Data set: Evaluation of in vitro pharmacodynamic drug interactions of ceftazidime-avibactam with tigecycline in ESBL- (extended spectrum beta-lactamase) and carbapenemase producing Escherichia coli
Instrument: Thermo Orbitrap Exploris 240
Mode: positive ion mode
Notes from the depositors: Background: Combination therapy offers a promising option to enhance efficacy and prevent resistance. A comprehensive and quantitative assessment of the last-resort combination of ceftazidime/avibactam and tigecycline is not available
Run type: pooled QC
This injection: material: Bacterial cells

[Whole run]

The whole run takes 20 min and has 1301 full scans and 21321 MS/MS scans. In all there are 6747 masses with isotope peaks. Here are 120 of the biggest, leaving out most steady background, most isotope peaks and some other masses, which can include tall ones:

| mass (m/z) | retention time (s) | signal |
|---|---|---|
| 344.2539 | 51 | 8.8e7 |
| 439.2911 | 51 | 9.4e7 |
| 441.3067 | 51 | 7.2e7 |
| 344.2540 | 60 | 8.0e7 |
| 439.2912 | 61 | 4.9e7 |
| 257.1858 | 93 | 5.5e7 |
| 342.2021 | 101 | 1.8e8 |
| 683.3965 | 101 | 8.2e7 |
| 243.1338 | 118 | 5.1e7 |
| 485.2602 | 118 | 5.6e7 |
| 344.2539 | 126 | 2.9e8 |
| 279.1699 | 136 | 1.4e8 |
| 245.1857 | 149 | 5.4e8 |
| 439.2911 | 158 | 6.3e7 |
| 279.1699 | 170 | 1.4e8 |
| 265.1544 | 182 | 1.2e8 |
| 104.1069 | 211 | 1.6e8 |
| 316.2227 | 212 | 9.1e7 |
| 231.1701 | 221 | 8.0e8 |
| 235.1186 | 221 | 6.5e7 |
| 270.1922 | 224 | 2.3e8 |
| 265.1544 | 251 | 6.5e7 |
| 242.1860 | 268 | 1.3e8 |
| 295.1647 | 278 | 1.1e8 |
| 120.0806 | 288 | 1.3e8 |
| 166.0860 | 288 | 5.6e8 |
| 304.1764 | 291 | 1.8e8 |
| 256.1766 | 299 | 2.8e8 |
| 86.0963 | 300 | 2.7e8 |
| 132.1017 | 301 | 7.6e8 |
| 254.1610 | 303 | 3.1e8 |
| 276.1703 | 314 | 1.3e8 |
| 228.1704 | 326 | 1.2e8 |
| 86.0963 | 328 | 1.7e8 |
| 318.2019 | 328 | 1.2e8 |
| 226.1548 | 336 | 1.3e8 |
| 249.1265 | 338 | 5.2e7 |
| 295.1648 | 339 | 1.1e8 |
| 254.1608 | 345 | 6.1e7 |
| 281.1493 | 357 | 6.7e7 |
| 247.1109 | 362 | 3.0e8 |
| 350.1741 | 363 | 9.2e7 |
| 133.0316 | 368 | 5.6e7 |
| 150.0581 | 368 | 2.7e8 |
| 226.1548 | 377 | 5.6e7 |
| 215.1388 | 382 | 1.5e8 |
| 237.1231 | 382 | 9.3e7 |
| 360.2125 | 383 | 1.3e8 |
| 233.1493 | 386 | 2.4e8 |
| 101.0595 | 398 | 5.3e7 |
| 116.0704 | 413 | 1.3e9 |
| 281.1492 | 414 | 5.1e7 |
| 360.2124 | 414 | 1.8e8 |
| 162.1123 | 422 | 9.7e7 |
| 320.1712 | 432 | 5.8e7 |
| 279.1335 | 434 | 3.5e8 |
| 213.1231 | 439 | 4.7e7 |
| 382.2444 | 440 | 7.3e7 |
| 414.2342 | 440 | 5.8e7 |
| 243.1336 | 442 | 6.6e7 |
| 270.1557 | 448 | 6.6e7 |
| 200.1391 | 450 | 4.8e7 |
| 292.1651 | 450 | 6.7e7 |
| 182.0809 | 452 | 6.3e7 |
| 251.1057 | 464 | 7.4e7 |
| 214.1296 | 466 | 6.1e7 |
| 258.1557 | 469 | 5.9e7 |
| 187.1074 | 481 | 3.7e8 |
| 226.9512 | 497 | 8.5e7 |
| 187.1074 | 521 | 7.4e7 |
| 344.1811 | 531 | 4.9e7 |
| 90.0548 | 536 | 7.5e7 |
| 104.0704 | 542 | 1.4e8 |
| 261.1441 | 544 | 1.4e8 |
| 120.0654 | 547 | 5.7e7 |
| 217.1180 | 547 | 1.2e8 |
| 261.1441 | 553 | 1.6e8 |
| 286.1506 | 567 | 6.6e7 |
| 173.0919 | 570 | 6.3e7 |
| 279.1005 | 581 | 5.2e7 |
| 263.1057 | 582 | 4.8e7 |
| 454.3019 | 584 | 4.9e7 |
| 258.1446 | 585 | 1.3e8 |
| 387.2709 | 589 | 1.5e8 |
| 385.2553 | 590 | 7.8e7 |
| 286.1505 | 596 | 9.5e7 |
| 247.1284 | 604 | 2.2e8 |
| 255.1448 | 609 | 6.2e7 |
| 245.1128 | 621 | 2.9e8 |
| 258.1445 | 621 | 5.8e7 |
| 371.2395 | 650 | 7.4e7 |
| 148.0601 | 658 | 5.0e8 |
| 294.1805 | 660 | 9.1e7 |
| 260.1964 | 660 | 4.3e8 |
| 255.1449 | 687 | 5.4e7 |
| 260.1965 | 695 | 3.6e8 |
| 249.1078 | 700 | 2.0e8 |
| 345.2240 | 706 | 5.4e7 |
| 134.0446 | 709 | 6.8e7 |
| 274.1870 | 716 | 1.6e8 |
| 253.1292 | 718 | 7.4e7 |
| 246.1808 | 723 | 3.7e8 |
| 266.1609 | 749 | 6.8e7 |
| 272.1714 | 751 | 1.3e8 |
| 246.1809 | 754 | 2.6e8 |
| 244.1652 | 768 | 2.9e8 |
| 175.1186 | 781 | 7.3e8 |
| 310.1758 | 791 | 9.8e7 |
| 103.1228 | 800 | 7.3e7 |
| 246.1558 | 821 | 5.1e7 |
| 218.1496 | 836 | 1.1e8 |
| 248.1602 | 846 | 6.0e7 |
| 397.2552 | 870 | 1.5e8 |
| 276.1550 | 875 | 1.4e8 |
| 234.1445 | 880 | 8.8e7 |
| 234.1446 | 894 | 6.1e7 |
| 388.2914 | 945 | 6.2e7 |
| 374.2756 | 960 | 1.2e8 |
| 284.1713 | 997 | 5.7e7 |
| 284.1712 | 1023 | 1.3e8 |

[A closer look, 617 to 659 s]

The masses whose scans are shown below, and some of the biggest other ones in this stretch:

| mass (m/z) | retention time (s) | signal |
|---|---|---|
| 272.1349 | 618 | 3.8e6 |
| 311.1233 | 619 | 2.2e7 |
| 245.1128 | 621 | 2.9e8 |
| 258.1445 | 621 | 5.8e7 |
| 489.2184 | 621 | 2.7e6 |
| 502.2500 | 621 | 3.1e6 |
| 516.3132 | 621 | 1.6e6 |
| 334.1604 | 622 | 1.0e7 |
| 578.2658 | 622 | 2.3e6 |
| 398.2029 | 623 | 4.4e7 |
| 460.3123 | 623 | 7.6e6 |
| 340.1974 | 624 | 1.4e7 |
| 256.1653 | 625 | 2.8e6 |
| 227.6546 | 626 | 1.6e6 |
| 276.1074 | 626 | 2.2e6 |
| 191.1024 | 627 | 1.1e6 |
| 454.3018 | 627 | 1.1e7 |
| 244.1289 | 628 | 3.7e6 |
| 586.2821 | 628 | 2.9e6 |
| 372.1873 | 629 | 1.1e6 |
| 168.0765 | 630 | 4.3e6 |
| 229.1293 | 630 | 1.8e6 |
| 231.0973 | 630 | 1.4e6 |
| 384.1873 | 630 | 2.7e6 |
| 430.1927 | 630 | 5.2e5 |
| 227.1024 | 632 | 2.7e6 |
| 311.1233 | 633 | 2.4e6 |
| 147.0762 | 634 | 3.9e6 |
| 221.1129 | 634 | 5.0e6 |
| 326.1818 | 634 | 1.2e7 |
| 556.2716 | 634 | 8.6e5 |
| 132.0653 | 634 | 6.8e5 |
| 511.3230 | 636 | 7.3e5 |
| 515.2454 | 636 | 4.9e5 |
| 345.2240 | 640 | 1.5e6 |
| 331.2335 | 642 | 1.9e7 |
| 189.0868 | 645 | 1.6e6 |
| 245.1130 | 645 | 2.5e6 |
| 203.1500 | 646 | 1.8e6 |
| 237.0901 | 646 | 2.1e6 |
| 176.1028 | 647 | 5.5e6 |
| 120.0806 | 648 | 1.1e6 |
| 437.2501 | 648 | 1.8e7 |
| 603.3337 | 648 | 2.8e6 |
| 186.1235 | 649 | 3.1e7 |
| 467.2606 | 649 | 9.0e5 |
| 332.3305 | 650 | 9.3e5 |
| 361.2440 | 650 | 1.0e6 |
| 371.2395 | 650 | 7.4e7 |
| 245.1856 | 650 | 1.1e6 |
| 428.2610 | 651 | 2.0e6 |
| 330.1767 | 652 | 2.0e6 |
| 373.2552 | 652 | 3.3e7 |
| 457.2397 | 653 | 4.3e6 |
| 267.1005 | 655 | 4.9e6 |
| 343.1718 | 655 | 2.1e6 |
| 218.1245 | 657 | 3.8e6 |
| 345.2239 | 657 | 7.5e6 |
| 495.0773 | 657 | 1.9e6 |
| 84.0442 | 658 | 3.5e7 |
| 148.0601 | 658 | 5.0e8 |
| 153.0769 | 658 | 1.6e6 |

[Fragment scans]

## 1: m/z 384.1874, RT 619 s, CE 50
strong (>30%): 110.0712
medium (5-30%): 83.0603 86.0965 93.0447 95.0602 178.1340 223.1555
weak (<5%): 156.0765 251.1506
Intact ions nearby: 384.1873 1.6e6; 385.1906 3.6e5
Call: Tentatively CC(C)CC(NC(=O)C(N)Cc1cnc[nH]1)C(=O)NC(CC(=O)O)C(=O)O or a related isomer (C16H25N5O6, [M+H]+). Likely class: Polypeptides.
Candidates for C16H25N5O6 [M+H]+, with the chance of each: CC(C)CC(NC(=O)C(N)Cc1cnc[nH]1)C(=O)NC(CC(=O)O)C(=O)O (11%) | CCC(C)C(NC(=O)C(N)Cc1cnc[nH]1)C(=O)NC(CC(=O)O)C(=O)O (6%) | something else (83%)
Annotated peaks: 223.1555 = C11H19N4O+ | 178.1340 = C10H16N3+ | 156.0765 = C6H10N3O2+ | 110.0712 = C5H8N3+ | 95.0602 = C5H7N2+ | 93.0447 = C5H5N2+ | 86.0965 = C5H12N+ | 83.0603 = C4H7N2+

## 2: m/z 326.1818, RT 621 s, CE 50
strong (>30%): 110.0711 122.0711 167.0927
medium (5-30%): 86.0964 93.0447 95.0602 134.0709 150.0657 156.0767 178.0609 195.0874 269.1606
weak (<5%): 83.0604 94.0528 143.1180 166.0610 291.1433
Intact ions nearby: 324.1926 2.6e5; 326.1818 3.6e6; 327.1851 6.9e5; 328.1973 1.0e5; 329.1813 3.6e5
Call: Ion C14H24N5O4+, likely [M+H]+ of C14H23N5O4; structure open. Likely class: Polypeptides.
Candidates for C14H23N5O4 [M+H]+, with the chance of each: CC(C)CC(NC(=O)C(Cc1cnc[nH]1)NC(=O)CN)C(=O)O (11%) | CCC(C)C(NC(=O)C(Cc1cnc[nH]1)NC(=O)CN)C(=O)O (7%) | something else (82%)
Annotated peaks: 269.1606 = C12H21N4O3+ | 195.0874 = C8H11N4O2+ | 178.0609 = C8H8N3O2+ | 167.0927 = C7H11N4O+ | 156.0767 = C6H10N3O2+ | 150.0657 = C7H8N3O+ | 143.1180 = C7H15N2O+ | 134.0709 = C7H8N3+ | 122.0711 = C6H8N3+ | 110.0711 = C5H8N3+ | 95.0602 = C5H7N2+ | 93.0447 = C5H5N2+ | 86.0964 = C5H12N+ | 83.0604 = C4H7N2+

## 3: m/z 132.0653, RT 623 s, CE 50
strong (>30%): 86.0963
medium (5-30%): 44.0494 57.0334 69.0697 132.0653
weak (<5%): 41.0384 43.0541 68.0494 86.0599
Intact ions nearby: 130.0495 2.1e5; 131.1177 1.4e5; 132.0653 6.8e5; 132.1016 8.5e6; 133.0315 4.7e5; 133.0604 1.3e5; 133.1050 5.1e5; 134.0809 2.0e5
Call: Ion formula C5H10NO3+; adduct and structure open. Some main peaks are unassigned, so the spectrum may be mixed. The spectrum may be mixed.

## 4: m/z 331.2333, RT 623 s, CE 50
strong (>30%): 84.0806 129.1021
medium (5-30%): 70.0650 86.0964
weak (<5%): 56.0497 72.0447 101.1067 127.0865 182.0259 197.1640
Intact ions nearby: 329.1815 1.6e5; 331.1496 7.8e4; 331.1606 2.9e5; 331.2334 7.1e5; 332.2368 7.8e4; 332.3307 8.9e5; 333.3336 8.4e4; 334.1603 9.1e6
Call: Ion C15H31N4O4+, likely [M+H]+ of C15H30N4O4; structure open.
Candidates for C15H30N4O4 [M+H]+, with the chance of each: Lys-Ile-Ala, CCC(C)C(NC(=O)C(N)CCCCN)C(=O)NC(C)C(=O)O (18%) | Lys-Leu-Ala, CC(C)CC(NC(=O)C(N)CCCCN)C(=O)NC(C)C(=O)O (4%) | something else (78%)
Annotated peaks: 197.1640 = C11H21N2O+ | 129.1021 = C6H13N2O+ | 86.0964 = C5H12N+ | 84.0806 = C5H10N+ | 70.0650 = C4H8N+

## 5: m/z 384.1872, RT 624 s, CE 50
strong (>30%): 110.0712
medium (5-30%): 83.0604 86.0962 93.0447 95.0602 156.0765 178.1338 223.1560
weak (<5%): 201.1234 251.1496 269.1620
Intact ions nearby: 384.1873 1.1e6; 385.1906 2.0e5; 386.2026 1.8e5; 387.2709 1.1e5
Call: Tentatively CC(C)CC(NC(=O)C(N)Cc1cnc[nH]1)C(=O)NC(CC(=O)O)C(=O)O or a related isomer (C16H25N5O6, [M+H]+). Likely class: Polypeptides.
Candidates for C16H25N5O6 [M+H]+, with the chance of each: CC(C)CC(NC(=O)C(N)Cc1cnc[nH]1)C(=O)NC(CC(=O)O)C(=O)O (11%) | CCC(C)C(NC(=O)C(N)Cc1cnc[nH]1)C(=O)NC(CC(=O)O)C(=O)O (6%) | something else (83%)
Annotated peaks: 223.1560 = C11H19N4O+ | 201.1234 = C9H17N2O3+ | 178.1338 = C10H16N3+ | 156.0765 = C6H10N3O2+ | 110.0712 = C5H8N3+ | 95.0602 = C5H7N2+ | 93.0447 = C5H5N2+ | 86.0962 = C5H12N+ | 83.0604 = C4H7N2+

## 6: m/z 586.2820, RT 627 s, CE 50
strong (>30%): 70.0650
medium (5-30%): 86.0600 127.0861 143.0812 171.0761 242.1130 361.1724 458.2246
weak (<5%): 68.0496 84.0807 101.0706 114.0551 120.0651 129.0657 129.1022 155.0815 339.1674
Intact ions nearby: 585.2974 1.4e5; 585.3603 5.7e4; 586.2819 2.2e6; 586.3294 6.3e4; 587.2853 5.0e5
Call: Ion C24H40N7O10+, likely [M+H]+ of C24H39N7O10; structure open. Likely class: Polypeptides.
Annotated peaks: 458.2246 = C19H32N5O8+ | 242.1130 = C10H16N3O4+ | 171.0761 = C7H11N2O3+ | 143.0812 = C6H11N2O2+ | 127.0861 = C6H11N2O+ | 86.0600 = C4H8NO+ | 70.0650 = C4H8N+

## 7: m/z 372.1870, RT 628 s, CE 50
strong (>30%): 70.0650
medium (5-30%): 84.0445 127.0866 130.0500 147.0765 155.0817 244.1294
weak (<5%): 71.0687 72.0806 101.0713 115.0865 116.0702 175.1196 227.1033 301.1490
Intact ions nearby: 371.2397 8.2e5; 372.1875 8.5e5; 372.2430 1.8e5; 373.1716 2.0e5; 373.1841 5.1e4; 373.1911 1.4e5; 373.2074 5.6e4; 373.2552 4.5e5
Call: Ion C15H26N5O6+, likely [M+H]+ of C15H25N5O6; structure open. Likely class: Polypeptides.
Candidates for C15H25N5O6 [M+H]+, with the chance of each: CC(N)C(=O)NCC(=O)N1CCCC1C(=O)NC(CCC(N)=O)C(=O)O (in silico) (20%) | something else (80%)
Annotated peaks: 244.1294 = C10H18N3O4+ | 155.0817 = C7H11N2O2+ | 147.0765 = C5H11N2O3+ | 130.0500 = C5H8NO3+ | 127.0866 = C6H11N2O+ | 84.0445 = C4H6NO+ | 70.0650 = C4H8N+

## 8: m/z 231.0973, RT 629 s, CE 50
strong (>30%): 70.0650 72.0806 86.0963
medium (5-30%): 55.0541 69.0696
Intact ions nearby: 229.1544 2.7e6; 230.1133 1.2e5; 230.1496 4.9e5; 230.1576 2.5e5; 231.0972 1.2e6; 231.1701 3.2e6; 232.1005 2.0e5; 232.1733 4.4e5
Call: Ion C9H15N2O5+, likely [M+H]+ of C9H14N2O5; structure open.
Candidates for C9H14N2O5 [M+H]+, with the chance of each: H-Pro-Asp-OH, O=C(O)CC(NC(=O)C1CCCN1)C(=O)O (25%) | Aspartyl-proline, NC(CC(=O)O)C(=O)N1CCCC1C(=O)O (8%) | something else (67%)
Annotated peaks: 86.0963 = C5H12N+ | 72.0806 = C4H10N+ | 70.0650 = C4H8N+ | 69.0696 = C5H9+ | 55.0541 = C4H7+

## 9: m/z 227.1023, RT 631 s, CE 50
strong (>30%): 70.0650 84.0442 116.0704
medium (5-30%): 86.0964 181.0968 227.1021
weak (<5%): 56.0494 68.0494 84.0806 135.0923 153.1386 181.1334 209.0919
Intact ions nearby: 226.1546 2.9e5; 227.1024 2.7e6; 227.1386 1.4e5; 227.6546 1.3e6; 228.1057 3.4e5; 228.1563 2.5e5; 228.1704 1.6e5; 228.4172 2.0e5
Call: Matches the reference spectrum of PyroGlu-Pro. Formula C10H14N2O4, ion [M+H]+, structure O=C1CCC(C(=O)N2CCCC2C(=O)O)N1. Regioisomers cannot be ruled out by MS2. (Organic acids and derivatives > Carboxylic acids and derivatives).
Annotated peaks: 227.1021 = C10H15N2O4+ precursor | 209.0919 = C10H13N2O3+ | 181.0968 = C9H13N2O2+ | 135.0923 = C8H11N2+ | 116.0704 = C5H10NO2+ | 84.0806 = C5H10N+ | 84.0442 = C4H6NO+ (*C1CCC(=O)N1) | 70.0650 = C4H8N+ pyrrolinium (proline/pyrrolidine immonium) | 56.0494 = C3H6N+

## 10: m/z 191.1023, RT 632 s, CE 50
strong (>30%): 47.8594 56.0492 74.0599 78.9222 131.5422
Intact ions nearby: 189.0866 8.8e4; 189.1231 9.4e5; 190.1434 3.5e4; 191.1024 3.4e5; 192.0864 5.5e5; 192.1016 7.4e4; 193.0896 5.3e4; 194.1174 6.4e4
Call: Ion C7H15N2O4+, likely [M+H]+ of C7H14N2O4; structure open. Likely class: Carboxylic acids and derivatives.
Candidates for C7H14N2O4 [M+H]+, with the chance of each: H-thr-ala-oh, CC(NC(=O)C(N)C(C)O)C(=O)O (9%) | Rhizobitoxine, NC(CO)COC=CC(N)C(=O)O (4%) | something else (87%)
Annotated peaks: 74.0599 = C3H8NO+ | 56.0492 = C3H6N+

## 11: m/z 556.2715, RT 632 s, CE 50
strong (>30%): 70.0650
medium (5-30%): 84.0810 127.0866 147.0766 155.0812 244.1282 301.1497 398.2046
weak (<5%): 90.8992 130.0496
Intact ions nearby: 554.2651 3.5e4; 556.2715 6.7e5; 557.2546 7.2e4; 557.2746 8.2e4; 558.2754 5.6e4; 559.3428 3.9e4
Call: Ion C23H38N7O9+, likely [M+H]+ of C23H37N7O9; structure open. Likely class: Polypeptides.
Candidates for C23H37N7O9 [M+H]+, with the chance of each: CC(O)C(NC(=O)CN)C(=O)N1CCCC1C(=O)NCC(=O)N1CCCC1C(=O)NC(CCC(N)=O)C(=O)O (11%) | something else (89%)
Annotated peaks: 244.1282 = C10H18N3O4+ | 155.0812 = C7H11N2O2+ | 147.0766 = C5H11N2O3+ | 130.0496 = C5H8NO3+ | 127.0866 = C6H11N2O+ | 84.0810 = C5H10N+ | 70.0650 = C4H8N+

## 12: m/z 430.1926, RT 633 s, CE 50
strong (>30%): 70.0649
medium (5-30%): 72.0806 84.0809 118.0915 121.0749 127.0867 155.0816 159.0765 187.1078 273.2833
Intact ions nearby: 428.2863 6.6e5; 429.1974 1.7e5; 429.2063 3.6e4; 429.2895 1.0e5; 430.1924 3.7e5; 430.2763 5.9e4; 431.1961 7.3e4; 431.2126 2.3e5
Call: Ion C17H28N5O8+, likely [M+H]+ of C17H27N5O8; structure open. Likely class: Polypeptides.
Annotated peaks: 187.1078 = C8H15N2O3+ | 159.0765 = C6H11N2O3+ | 155.0816 = C7H11N2O2+ | 127.0867 = C6H11N2O+ | 121.0749 = C7H9N2+ | 84.0809 = C5H10N+ | 72.0806 = C4H10N+ | 70.0649 = C4H8N+

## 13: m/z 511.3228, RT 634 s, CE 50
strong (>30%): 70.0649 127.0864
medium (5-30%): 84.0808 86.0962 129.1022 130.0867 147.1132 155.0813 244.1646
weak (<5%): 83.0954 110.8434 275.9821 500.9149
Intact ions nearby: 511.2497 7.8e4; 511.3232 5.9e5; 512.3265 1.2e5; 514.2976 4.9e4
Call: Ion C24H43N6O6+, likely [M+H]+ of C24H42N6O6; structure open. Likely class: Polypeptides.
Candidates for C24H42N6O6 [M+H]+, with the chance of each: CC(C)CC(NC(=O)C1CCCN1C(=O)CN)C(=O)N1CCCC1C(=O)NC(CCCCN)C(=O)O (in silico) (13%) | CCC(C)C(NC(=O)C1CCCN1C(=O)CN)C(=O)N1CCCC1C(=O)NC(CCCCN)C(=O)O (in silico) (5%) | something else (82%)
Annotated peaks: 244.1646 = C11H22N3O3+ | 155.0813 = C7H11N2O2+ | 147.1132 = C6H15N2O2+ | 130.0867 = C6H12NO2+ | 129.1022 = C6H13N2O+ | 127.0864 = C6H11N2O+ | 86.0962 = C5H12N+ | 84.0808 = C5H10N+ | 70.0649 = C4H8N+

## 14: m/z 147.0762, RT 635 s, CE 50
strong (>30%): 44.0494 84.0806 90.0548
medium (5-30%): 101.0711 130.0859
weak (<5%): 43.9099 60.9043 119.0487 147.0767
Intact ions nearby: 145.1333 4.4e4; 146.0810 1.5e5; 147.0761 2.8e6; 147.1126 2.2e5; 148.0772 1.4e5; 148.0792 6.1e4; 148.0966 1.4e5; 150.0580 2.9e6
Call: Ion formula C5H11N2O3+; adduct and structure open. Likely class: Carboxylic acids and derivatives.
Annotated peaks: 147.0767 = C5H11N2O3+ precursor | 101.0711 = C4H9N2O+ | 90.0548 = C3H8NO2+ | 44.0494 = C2H6N+

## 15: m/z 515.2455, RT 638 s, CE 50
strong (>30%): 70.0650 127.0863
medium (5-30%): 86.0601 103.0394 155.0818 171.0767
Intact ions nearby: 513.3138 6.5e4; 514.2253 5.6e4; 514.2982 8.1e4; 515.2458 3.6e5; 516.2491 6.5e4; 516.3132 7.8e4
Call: Ion formula C21H35N6O9+; adduct and structure open. Another ion of the same compound would help confirm this.
Annotated peaks: 171.0767 = C7H11N2O3+ | 155.0818 = C7H11N2O2+ | 127.0863 = C6H11N2O+ | 103.0394 = C4H7O3+ | 86.0601 = C4H8NO+ | 70.0650 = C4H8N+

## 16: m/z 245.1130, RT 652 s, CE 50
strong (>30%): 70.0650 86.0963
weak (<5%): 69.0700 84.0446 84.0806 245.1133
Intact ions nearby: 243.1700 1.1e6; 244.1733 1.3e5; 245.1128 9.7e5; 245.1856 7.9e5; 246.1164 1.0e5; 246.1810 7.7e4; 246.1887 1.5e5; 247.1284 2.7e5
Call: Ion formula probably C10H17N2O5+. Likely class: Carboxylic acids and derivatives.
Candidates for C10H16N2O5 [M+H]+, with the chance of each: Prolylglutamic acid, O=C(O)CCC(NC(=O)C1CCCN1)C(=O)O (13%) | Glu-Pro, NC(CCC(=O)O)C(=O)N1CCCC1C(=O)O (3%) | something else (84%)
Annotated peaks: 245.1133 = C10H17N2O5+ precursor | 86.0963 = C5H12N+ | 70.0650 = C4H8N+

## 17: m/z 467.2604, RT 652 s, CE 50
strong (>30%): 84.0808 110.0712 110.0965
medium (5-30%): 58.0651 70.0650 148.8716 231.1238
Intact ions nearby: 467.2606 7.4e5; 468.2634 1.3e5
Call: C21H35N6O6+ fits the precursor's mass; [M+H]+ of C21H34N6O6. Structure not assigned.
Annotated peaks: 231.1238 = C12H15N4O+ | 110.0965 = C7H12N+ | 110.0712 = C5H8N3+ | 84.0808 = C5H10N+ | 70.0650 = C4H8N+ | 58.0651 = C3H8N+

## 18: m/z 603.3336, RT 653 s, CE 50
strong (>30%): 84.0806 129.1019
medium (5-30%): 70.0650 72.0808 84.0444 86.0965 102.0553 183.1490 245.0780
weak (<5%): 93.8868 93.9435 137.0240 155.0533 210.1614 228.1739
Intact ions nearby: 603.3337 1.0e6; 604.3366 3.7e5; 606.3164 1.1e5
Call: Ion formula C26H47N6O10+; adduct and structure open.
Annotated peaks: 245.0780 = C10H9N6O2+ | 183.1490 = C10H19N2O+ | 129.1019 = C6H13N2O+ | 102.0553 = C4H8NO2+ | 86.0965 = C5H12N+ | 84.0806 = C5H10N+ | 84.0444 = C4H6NO+ | 72.0808 = C4H10N+ | 70.0650 = C4H8N+

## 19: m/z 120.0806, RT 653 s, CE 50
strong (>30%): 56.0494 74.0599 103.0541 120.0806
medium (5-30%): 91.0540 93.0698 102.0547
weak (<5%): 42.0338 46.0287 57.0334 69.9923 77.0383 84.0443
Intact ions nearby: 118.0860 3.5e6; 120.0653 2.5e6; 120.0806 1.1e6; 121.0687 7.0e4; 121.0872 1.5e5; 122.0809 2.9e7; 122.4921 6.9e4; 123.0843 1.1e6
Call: Ion formula C8H10N+; adduct and structure open. Possibly formed in the source.
Annotated peaks: 120.0806 = C8H10N+ precursor | 103.0541 = C8H7+ | 93.0698 = C7H9+ | 91.0540 = C7H7+ | 77.0383 = C6H5+ | 56.0494 = C3H6N+ | 42.0338 = C2H4N+

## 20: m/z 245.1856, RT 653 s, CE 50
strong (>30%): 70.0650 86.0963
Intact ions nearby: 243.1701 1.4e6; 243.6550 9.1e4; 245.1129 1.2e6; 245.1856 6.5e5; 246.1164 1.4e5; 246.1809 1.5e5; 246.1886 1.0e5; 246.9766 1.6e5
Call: Ion C12H25N2O3+, likely [M+H]+ of C12H24N2O3; structure open. Likely class: Carboxylic acids and derivatives.
Annotated peaks: 86.0963 = C5H12N+ | 70.0650 = C4H8N+

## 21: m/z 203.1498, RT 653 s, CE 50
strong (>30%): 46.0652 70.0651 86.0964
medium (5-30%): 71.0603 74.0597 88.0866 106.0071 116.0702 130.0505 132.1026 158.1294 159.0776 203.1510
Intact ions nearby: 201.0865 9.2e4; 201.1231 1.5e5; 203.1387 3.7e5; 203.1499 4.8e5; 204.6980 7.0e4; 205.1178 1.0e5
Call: Ion C8H19N4O2+, likely [M+H]+ of C8H18N4O2; structure open. Likely class: Carboxylic acids and derivatives.
Annotated peaks: 203.1510 = C8H19N4O2+ precursor | 158.1294 = C7H16N3O+ | 132.1026 = C6H14NO2+ | 116.0702 = C5H10NO2+ | 88.0866 = C3H10N3+ | 86.0964 = C5H12N+ | 74.0597 = C3H8NO+ | 71.0603 = C3H7N2+ | 70.0651 = C4H8N+ | 46.0652 = C2H8N+

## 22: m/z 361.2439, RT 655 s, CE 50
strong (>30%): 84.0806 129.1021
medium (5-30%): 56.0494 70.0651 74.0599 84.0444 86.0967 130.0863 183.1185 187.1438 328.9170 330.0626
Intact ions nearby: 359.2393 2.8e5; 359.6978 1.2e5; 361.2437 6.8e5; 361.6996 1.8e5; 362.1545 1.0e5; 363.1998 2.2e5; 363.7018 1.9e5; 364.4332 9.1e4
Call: Ion C16H33N4O5+, likely [M+H]+ of C16H32N4O5; structure open. Likely class: Polypeptides.
Candidates for C16H32N4O5 [M+H]+, with the chance of each: Thr-Lys-Leu, CC(C)CC(NC(=O)C(CCCCN)NC(=O)C(N)C(C)O)C(=O)O (27%) | Thr-Lys-Ile, CCC(C)C(NC(=O)C(CCCCN)NC(=O)C(N)C(C)O)C(=O)O (5%) | something else (68%)
Annotated peaks: 187.1438 = C9H19N2O2+ | 130.0863 = C6H12NO2+ | 129.1021 = C6H13N2O+ | 86.0967 = C5H12N+ | 84.0806 = C5H10N+ | 84.0444 = C4H6NO+ | 74.0599 = C3H8NO+ | 70.0651 = C4H8N+ | 56.0494 = C3H6N+

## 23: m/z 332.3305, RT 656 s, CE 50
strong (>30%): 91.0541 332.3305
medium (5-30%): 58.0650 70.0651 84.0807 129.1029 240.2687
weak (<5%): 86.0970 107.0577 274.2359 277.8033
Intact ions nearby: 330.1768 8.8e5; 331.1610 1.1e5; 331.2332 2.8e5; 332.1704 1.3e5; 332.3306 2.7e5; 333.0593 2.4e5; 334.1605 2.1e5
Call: Ion formula C23H42N+; adduct and structure open. Likely class: Benzene and substituted derivatives.
Annotated peaks: 332.3305 = C23H42N+ precursor | 240.2687 = C16H34N+ | 91.0541 = C7H7+ | 86.0970 = C5H12N+ | 84.0807 = C5H10N+ | 70.0651 = C4H8N+ | 58.0650 = C3H8N+

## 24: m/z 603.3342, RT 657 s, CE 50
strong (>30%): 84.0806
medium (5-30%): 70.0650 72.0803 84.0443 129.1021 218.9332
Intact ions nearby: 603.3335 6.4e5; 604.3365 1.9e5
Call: Ion formula C26H47N6O10+; adduct and structure open.
Annotated peaks: 129.1021 = C6H13N2O+ | 84.0806 = C5H10N+ | 84.0443 = C4H6NO+ | 72.0803 = C4H10N+ | 70.0650 = C4H8N+

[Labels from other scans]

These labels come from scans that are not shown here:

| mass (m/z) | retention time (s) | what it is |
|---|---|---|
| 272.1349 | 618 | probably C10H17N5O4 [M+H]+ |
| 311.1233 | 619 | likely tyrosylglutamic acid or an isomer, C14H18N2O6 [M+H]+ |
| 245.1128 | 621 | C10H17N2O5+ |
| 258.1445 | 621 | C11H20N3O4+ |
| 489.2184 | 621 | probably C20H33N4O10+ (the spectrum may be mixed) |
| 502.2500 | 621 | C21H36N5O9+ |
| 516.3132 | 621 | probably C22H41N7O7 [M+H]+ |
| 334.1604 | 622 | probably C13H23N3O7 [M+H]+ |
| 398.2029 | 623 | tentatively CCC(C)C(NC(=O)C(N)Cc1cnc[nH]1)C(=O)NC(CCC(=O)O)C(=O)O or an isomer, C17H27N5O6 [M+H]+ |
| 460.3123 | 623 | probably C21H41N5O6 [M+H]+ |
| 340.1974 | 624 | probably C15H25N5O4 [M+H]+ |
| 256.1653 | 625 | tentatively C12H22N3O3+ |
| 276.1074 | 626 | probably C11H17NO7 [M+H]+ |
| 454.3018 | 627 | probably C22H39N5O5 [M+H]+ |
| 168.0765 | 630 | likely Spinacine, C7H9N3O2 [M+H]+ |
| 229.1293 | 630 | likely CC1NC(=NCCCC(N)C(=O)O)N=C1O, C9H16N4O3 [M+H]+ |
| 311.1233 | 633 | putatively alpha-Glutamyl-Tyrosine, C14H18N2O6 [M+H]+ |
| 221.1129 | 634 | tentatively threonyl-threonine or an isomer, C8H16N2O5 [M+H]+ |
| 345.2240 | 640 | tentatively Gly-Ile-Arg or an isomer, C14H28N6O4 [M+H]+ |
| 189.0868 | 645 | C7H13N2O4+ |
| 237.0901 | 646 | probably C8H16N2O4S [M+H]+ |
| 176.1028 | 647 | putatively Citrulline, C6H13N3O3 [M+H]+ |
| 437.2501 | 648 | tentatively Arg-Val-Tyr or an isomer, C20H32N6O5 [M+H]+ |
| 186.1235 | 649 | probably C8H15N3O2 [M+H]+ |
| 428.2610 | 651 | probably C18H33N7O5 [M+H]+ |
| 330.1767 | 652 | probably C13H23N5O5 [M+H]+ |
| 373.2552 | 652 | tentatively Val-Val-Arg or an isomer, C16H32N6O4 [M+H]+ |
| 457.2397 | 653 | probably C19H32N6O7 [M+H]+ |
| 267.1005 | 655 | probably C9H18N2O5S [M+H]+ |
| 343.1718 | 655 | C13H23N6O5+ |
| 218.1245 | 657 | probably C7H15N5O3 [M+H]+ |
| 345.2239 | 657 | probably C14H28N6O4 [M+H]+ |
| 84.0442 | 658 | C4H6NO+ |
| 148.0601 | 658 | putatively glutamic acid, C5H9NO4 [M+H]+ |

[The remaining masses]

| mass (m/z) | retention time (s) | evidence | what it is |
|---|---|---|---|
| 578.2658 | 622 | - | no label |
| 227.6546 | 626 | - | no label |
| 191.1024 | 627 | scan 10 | probably C7H14N2O4 [M+H]+ |
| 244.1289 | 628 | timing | probably [M+NH4]+ of the molecule that gives 227.1024 (putatively PyroGlu-Pro) |
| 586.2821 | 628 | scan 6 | probably C24H39N7O10 [M+H]+ |
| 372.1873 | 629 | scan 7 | probably C15H25N5O6 [M+H]+ |
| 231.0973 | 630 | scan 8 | probably C9H14N2O5 [M+H]+ |
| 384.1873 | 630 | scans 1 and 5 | tentatively CC(C)CC(NC(=O)C(N)Cc1cnc[nH]1)C(=O)NC(CC(=O)O)C(=O)O or an isomer, C16H25N5O6 [M+H]+ |
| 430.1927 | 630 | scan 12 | probably C17H27N5O8 [M+H]+ |
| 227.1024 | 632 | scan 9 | putatively PyroGlu-Pro, C10H14N2O4 [M+H]+ |
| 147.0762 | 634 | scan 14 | C5H11N2O3+ |
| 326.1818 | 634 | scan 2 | probably C14H23N5O4 [M+H]+ |
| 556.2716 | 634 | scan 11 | probably C23H37N7O9 [M+H]+ |
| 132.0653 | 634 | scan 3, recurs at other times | probably C5H10NO3+ (the spectrum may be mixed) (perhaps background, or a peak's tail) |
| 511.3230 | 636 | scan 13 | probably C24H42N6O6 [M+H]+ |
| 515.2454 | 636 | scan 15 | probably C21H35N6O9+ |
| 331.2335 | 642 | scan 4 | probably C15H30N4O4 [M+H]+ |
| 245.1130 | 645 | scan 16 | tentatively C10H17N2O5+ |
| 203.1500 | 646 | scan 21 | probably C8H18N4O2 [M+H]+ |
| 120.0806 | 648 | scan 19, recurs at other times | C8H10N+ (perhaps background, or a peak's tail) |
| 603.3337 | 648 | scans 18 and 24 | C26H47N6O10+ |
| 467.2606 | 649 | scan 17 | probably C21H34N6O6 [M+H]+ |
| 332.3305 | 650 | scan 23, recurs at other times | C23H42N+ (perhaps background, or a peak's tail) |
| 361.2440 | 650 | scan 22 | probably C16H32N4O5 [M+H]+ |
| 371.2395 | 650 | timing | probably [2M+H]+ of the molecule that gives 186.1235 (C8H15N3O2) |
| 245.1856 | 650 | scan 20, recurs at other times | probably C12H24N2O3 [M+H]+ (perhaps background, or a peak's tail) |
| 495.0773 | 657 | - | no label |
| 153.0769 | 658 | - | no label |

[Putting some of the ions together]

- At 632 s, 2 masses probably come from one molecule, putatively PyroGlu-Pro (C10H14N2O4): 227.1024 [M+H]+ and 244.1289 [M+NH4]+.
- At 649 s, 2 masses probably come from one molecule, C8H15N3O2: 186.1235 [M+H]+ and 371.2395 [2M+H]+.